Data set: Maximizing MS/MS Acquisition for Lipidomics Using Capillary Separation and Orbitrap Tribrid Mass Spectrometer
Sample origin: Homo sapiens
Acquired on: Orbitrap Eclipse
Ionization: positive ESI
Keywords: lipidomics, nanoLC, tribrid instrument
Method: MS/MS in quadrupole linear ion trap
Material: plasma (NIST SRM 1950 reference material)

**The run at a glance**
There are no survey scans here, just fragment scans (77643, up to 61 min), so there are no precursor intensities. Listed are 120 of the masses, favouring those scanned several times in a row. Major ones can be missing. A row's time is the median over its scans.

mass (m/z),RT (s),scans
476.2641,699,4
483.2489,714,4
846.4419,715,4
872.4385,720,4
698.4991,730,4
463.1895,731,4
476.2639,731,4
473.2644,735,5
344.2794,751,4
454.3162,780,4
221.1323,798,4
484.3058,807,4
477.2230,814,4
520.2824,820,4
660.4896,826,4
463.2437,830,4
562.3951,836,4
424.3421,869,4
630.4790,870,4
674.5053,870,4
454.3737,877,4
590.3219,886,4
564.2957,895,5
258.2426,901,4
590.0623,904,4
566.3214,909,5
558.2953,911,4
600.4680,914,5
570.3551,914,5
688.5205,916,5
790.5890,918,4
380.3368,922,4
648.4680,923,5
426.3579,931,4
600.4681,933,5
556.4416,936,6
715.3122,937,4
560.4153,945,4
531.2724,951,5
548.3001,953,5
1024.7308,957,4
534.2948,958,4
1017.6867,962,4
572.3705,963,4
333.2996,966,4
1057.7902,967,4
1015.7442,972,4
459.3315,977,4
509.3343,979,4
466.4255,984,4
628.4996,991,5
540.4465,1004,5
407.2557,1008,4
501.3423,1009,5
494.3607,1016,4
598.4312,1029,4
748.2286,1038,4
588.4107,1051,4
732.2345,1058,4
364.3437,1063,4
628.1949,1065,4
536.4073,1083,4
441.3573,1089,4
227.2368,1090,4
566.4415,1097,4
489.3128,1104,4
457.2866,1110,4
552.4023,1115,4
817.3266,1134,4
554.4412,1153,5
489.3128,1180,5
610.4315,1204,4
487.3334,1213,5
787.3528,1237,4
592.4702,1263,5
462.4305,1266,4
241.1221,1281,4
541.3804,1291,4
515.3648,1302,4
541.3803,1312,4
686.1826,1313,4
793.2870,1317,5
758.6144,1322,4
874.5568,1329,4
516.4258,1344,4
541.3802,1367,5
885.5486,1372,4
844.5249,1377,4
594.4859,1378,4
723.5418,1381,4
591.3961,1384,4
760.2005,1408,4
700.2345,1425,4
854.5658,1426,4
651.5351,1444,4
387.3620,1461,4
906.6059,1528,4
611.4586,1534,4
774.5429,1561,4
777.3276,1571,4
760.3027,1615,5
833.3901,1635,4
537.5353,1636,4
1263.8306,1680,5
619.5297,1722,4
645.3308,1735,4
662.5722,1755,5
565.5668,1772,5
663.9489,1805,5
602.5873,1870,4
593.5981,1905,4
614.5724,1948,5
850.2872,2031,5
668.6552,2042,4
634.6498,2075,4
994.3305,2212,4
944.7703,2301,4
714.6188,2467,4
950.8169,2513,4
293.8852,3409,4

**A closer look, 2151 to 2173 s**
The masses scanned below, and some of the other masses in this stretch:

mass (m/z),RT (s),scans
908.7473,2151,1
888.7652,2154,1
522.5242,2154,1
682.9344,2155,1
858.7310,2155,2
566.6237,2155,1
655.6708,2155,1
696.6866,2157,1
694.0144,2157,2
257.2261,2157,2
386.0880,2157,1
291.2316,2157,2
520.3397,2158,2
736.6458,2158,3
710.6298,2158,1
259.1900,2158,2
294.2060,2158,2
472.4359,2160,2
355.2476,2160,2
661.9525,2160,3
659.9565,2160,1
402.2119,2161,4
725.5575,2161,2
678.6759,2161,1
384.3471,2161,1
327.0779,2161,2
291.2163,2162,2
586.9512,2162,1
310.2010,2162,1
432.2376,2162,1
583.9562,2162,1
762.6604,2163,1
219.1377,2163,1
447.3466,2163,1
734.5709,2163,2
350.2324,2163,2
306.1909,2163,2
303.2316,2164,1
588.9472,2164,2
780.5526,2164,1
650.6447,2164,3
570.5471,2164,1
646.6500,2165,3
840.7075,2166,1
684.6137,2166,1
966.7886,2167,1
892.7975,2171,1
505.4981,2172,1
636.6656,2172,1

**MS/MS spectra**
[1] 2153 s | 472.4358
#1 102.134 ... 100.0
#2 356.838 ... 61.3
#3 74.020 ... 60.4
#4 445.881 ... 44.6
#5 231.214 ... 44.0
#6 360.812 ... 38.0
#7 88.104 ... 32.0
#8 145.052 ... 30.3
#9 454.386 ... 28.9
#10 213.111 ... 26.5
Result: Tentative composition C28H58NO4+. This scan alone may not settle the call. Much of the strong signal is not assigned to this ion.

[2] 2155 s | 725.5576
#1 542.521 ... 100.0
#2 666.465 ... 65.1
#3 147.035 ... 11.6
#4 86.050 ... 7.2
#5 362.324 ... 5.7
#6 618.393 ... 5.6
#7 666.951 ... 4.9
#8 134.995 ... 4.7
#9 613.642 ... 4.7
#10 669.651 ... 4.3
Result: Tentative composition C39H79N2NaO6P+. This ion alone may not settle the call.

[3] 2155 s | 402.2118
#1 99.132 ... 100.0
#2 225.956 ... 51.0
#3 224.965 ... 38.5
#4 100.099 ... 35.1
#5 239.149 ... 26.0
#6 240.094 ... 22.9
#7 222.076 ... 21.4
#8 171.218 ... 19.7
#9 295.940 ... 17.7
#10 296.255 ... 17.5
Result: Likely siloxane background ion. This scan alone may not settle the call.

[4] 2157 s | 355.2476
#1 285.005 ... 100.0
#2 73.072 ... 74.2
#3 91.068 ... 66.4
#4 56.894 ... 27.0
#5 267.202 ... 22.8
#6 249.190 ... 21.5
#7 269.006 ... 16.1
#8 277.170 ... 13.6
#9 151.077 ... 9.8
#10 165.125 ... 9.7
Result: Likely siloxane background ion. This scan alone may not settle the call.

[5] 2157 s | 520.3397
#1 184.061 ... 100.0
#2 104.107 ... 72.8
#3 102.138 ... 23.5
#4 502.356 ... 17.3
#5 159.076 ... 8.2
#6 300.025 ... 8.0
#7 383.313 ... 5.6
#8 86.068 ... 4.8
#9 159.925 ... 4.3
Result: Tentative composition C26H51NO7P+.

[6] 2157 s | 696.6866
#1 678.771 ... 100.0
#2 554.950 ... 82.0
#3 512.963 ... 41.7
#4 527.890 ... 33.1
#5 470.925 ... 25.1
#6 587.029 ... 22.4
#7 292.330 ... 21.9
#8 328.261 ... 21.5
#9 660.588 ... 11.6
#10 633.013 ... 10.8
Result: Tentative composition C44H90NO4+. Much of the strong signal is not assigned to this ion.

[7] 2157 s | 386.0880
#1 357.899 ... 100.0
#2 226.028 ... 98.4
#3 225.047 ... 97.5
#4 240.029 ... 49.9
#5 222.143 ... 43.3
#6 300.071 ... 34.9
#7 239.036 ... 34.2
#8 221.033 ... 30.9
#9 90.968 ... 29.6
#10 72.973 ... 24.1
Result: Losses from the precursor: C6H10O4 to 240.029.

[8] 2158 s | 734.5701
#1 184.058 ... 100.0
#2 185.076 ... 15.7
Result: Tentative composition C40H81NO8P+.

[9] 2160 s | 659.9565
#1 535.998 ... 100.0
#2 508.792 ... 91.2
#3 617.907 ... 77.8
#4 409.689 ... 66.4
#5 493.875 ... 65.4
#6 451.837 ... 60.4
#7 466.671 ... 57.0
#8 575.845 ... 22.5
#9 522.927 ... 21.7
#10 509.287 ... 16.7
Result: Likely inorganic or metal-containing ion.

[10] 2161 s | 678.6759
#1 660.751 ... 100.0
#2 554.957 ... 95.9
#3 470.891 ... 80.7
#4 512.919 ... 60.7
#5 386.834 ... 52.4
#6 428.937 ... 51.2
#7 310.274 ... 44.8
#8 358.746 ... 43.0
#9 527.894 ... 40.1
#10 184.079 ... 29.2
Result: Tentative composition C44H88NO3+. Much of the strong signal is not assigned to this ion.

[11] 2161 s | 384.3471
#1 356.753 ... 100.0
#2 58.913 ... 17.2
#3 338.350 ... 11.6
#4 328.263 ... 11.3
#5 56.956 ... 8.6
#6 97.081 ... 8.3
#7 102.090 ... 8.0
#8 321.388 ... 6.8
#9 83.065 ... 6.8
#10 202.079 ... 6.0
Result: Tentative composition C23H46NO3+. Much of the strong signal is not assigned to this ion.

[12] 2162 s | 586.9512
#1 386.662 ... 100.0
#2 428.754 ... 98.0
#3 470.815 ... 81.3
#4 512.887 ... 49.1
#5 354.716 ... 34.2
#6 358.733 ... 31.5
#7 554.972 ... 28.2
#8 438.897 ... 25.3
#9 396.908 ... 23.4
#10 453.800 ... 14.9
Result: Likely inorganic or metal-containing ion.

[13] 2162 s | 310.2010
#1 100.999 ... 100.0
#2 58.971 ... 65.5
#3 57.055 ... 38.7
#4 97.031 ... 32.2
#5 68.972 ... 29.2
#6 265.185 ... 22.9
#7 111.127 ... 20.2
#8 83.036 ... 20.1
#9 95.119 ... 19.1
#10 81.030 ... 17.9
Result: Tentative composition C17H28NO4+. Much of the strong signal is not assigned to this ion.

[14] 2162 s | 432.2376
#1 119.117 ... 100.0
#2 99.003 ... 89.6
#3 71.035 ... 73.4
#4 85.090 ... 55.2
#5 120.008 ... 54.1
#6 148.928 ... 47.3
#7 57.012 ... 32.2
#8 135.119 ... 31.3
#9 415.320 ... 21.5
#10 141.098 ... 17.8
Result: No annotation.

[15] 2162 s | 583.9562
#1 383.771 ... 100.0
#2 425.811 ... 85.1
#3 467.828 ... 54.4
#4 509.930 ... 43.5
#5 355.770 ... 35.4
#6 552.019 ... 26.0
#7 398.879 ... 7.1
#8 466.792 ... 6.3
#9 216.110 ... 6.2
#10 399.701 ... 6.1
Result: Likely inorganic or metal-containing ion.

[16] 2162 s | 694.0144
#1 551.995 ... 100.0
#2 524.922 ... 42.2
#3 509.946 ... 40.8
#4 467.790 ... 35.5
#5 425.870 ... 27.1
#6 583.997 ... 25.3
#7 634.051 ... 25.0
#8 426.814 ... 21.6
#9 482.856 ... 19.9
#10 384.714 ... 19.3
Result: Likely inorganic or metal-containing ion.

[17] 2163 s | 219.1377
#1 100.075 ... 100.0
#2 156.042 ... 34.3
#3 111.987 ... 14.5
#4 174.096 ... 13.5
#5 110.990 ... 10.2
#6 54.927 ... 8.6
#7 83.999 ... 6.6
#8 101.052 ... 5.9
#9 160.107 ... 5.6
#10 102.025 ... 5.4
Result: Unknown.

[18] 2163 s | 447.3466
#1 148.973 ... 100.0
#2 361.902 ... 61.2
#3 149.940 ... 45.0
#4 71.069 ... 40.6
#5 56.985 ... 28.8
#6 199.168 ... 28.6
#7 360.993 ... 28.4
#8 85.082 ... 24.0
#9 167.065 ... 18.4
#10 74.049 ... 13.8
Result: Tentative composition C28H47O4+. Much of the strong signal is not assigned to this ion.

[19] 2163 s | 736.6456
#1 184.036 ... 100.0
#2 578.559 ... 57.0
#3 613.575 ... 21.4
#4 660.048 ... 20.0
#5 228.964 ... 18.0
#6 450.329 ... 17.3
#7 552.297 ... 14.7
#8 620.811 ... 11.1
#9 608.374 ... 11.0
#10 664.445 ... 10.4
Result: Tentative composition C45H86NO6+.

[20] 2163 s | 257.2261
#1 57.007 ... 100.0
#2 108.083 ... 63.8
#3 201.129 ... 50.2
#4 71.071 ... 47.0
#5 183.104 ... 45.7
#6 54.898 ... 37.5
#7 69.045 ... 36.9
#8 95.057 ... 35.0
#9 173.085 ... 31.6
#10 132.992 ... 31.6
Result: Unknown.

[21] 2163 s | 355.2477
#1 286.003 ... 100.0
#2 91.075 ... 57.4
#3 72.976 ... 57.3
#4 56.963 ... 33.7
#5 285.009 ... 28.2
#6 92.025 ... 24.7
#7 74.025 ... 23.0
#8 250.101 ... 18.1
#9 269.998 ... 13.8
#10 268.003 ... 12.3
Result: Tentative composition C20H35O5+. This ion alone may not settle the call. Much of the strong signal is not assigned to this ion.

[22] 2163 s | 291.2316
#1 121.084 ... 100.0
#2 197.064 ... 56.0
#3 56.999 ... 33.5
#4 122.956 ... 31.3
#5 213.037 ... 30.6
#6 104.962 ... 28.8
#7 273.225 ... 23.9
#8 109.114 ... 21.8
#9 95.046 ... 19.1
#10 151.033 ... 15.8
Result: Tentative composition C19H31O2+. Much of the strong signal is not assigned to this ion.

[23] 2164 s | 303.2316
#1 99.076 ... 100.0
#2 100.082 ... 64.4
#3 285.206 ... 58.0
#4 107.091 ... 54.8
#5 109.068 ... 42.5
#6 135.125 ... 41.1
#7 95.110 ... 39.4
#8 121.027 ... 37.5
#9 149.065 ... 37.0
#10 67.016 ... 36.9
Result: Tentative composition C20H31O2+. Much of the strong signal is not assigned to this ion.

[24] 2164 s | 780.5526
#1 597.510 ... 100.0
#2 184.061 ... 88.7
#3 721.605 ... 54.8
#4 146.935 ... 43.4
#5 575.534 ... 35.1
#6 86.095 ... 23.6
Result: Tentative composition C42H80NNaO8P+.
Assigned peaks: 575.534: C36H72NaO3+

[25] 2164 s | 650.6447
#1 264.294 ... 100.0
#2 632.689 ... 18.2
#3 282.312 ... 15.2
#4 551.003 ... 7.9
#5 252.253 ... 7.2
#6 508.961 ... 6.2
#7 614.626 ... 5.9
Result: Tentative composition C42H84NO3+. This scan alone may not settle the call. Much of the strong signal is not assigned to this ion.

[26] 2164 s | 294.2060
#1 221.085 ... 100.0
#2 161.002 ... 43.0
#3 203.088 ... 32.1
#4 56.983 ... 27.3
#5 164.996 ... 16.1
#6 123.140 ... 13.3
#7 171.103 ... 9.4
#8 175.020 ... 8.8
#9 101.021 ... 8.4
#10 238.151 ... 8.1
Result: Tentative composition C17H28NO3+. This ion alone may not settle the call. Much of the strong signal is not assigned to this ion.

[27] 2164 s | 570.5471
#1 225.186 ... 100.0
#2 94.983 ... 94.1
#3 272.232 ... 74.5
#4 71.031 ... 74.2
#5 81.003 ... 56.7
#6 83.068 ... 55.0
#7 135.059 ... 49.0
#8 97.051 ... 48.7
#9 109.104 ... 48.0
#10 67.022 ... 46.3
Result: Unknown.

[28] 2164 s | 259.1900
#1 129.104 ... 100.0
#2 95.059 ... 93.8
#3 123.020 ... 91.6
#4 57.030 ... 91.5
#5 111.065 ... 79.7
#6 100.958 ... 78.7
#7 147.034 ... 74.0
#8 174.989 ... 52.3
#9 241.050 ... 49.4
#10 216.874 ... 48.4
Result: Not annotated.

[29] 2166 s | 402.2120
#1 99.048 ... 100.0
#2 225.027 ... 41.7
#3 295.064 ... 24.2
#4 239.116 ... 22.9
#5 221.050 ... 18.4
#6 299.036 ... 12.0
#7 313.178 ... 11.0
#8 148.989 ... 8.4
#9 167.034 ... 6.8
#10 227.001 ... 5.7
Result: Likely siloxane background ion. This scan alone may not settle the call.

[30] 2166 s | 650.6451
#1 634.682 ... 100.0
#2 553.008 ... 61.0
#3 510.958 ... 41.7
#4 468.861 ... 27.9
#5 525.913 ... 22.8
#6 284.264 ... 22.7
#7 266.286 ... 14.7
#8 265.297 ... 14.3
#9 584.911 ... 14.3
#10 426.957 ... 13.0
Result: Tentative composition C42H84NO3+. Much of the strong signal is not assigned to this ion.

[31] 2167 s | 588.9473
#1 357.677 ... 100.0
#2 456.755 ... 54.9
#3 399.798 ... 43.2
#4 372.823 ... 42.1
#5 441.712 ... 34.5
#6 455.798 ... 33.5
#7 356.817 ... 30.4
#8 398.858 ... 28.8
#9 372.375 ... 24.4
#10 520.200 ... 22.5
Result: Likely inorganic or metal-containing ion.

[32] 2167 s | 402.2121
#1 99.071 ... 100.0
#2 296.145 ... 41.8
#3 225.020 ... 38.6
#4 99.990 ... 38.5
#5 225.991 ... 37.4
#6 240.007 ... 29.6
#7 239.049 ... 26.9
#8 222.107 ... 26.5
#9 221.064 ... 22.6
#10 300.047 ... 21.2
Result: Likely siloxane background ion. This scan alone may not settle the call.

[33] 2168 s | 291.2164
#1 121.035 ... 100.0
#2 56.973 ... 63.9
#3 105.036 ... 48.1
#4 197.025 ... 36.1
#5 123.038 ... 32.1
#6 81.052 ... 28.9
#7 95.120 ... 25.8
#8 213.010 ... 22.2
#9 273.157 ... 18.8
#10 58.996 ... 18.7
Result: Unassigned.

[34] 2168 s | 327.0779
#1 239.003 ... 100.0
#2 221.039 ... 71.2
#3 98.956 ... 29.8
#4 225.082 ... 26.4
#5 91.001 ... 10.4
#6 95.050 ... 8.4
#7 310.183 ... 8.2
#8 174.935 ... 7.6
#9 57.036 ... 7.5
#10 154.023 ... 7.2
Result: Tentative composition C18H16O4P+.

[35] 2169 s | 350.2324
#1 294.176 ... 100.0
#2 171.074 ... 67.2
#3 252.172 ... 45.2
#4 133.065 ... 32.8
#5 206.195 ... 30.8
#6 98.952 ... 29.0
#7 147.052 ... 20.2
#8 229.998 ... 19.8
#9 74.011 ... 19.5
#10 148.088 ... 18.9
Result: Tentative composition C20H32NO4+. Much of the strong signal is not assigned to this ion.

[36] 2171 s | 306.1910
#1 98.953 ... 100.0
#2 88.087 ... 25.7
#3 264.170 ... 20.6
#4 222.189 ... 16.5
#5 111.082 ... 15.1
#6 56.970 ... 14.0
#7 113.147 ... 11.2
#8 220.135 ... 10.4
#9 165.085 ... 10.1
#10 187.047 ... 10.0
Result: Not annotated.

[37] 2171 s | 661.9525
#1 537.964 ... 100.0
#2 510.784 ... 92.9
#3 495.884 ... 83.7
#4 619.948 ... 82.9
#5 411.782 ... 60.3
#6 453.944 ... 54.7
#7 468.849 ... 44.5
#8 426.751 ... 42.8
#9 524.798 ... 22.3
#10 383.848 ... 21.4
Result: Likely inorganic or metal-containing ion.

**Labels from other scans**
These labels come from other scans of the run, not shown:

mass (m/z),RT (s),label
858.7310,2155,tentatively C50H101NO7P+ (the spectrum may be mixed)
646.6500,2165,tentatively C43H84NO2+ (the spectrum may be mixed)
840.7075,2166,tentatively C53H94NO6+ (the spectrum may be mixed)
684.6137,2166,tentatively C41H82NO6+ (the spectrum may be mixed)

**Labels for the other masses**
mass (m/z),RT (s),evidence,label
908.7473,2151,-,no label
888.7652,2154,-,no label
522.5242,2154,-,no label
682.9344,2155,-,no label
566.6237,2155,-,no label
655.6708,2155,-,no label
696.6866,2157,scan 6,tentatively C44H90NO4+ (the spectrum may be mixed)
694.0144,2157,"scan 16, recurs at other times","probably an inorganic or metal-containing ion (perhaps background, or a peak's tail)"
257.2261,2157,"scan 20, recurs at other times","no label (perhaps background, or a peak's tail)"
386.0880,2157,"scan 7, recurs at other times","no label (perhaps background, or a peak's tail)"
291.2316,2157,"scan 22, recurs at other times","tentatively C19H31O2+ (the spectrum may be mixed) (perhaps background, or a peak's tail)"
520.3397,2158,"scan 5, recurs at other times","tentatively C26H51NO7P+ (perhaps background, or a peak's tail)"
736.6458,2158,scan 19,tentatively C45H86NO6+
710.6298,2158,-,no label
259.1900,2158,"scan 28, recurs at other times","no label (perhaps background, or a peak's tail)"
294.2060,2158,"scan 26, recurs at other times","tentatively C17H28NO3+ (the spectrum may be mixed) (perhaps background, or a peak's tail)"
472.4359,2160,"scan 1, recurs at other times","tentatively C28H58NO4+ (the spectrum may be mixed) (perhaps background, or a peak's tail)"
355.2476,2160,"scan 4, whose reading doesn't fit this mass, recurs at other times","no label (perhaps background, or a peak's tail)"
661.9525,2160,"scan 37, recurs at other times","probably an inorganic or metal-containing ion (perhaps background, or a peak's tail)"
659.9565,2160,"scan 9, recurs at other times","probably an inorganic or metal-containing ion (perhaps background, or a peak's tail)"
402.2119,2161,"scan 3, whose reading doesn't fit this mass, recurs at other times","no label (perhaps background, or a peak's tail)"
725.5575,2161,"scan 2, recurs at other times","tentatively C39H79N2NaO6P+ (perhaps background, or a peak's tail)"
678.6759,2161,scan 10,tentatively C44H88NO3+ (the spectrum may be mixed)
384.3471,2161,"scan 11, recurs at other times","tentatively C23H46NO3+ (the spectrum may be mixed) (perhaps background, or a peak's tail)"
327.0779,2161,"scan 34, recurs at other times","tentatively C18H16O4P+ (perhaps background, or a peak's tail)"
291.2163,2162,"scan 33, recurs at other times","no label (perhaps background, or a peak's tail)"
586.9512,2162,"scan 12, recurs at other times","probably an inorganic or metal-containing ion (perhaps background, or a peak's tail)"
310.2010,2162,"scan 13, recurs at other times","tentatively C17H28NO4+ (the spectrum may be mixed) (perhaps background, or a peak's tail)"
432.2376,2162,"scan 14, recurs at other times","no label (perhaps background, or a peak's tail)"
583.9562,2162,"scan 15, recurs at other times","probably an inorganic or metal-containing ion (perhaps background, or a peak's tail)"
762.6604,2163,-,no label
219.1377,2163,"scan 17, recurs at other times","no label (perhaps background, or a peak's tail)"
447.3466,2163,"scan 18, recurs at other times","tentatively C28H47O4+ (the spectrum may be mixed) (perhaps background, or a peak's tail)"
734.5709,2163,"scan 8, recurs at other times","tentatively C40H81NO8P+ (perhaps background, or a peak's tail)"
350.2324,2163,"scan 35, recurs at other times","tentatively C20H32NO4+ (the spectrum may be mixed) (perhaps background, or a peak's tail)"
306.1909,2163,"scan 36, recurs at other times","no label (perhaps background, or a peak's tail)"
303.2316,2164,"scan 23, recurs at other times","tentatively C20H31O2+ (the spectrum may be mixed) (perhaps background, or a peak's tail)"
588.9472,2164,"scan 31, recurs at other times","probably an inorganic or metal-containing ion (perhaps background, or a peak's tail)"
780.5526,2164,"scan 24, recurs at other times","tentatively C42H80NNaO8P+ (perhaps background, or a peak's tail)"
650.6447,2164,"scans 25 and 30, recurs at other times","tentatively C42H84NO3+ (the spectrum may be mixed) (perhaps background, or a peak's tail)"
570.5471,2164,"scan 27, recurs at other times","no label (perhaps background, or a peak's tail)"
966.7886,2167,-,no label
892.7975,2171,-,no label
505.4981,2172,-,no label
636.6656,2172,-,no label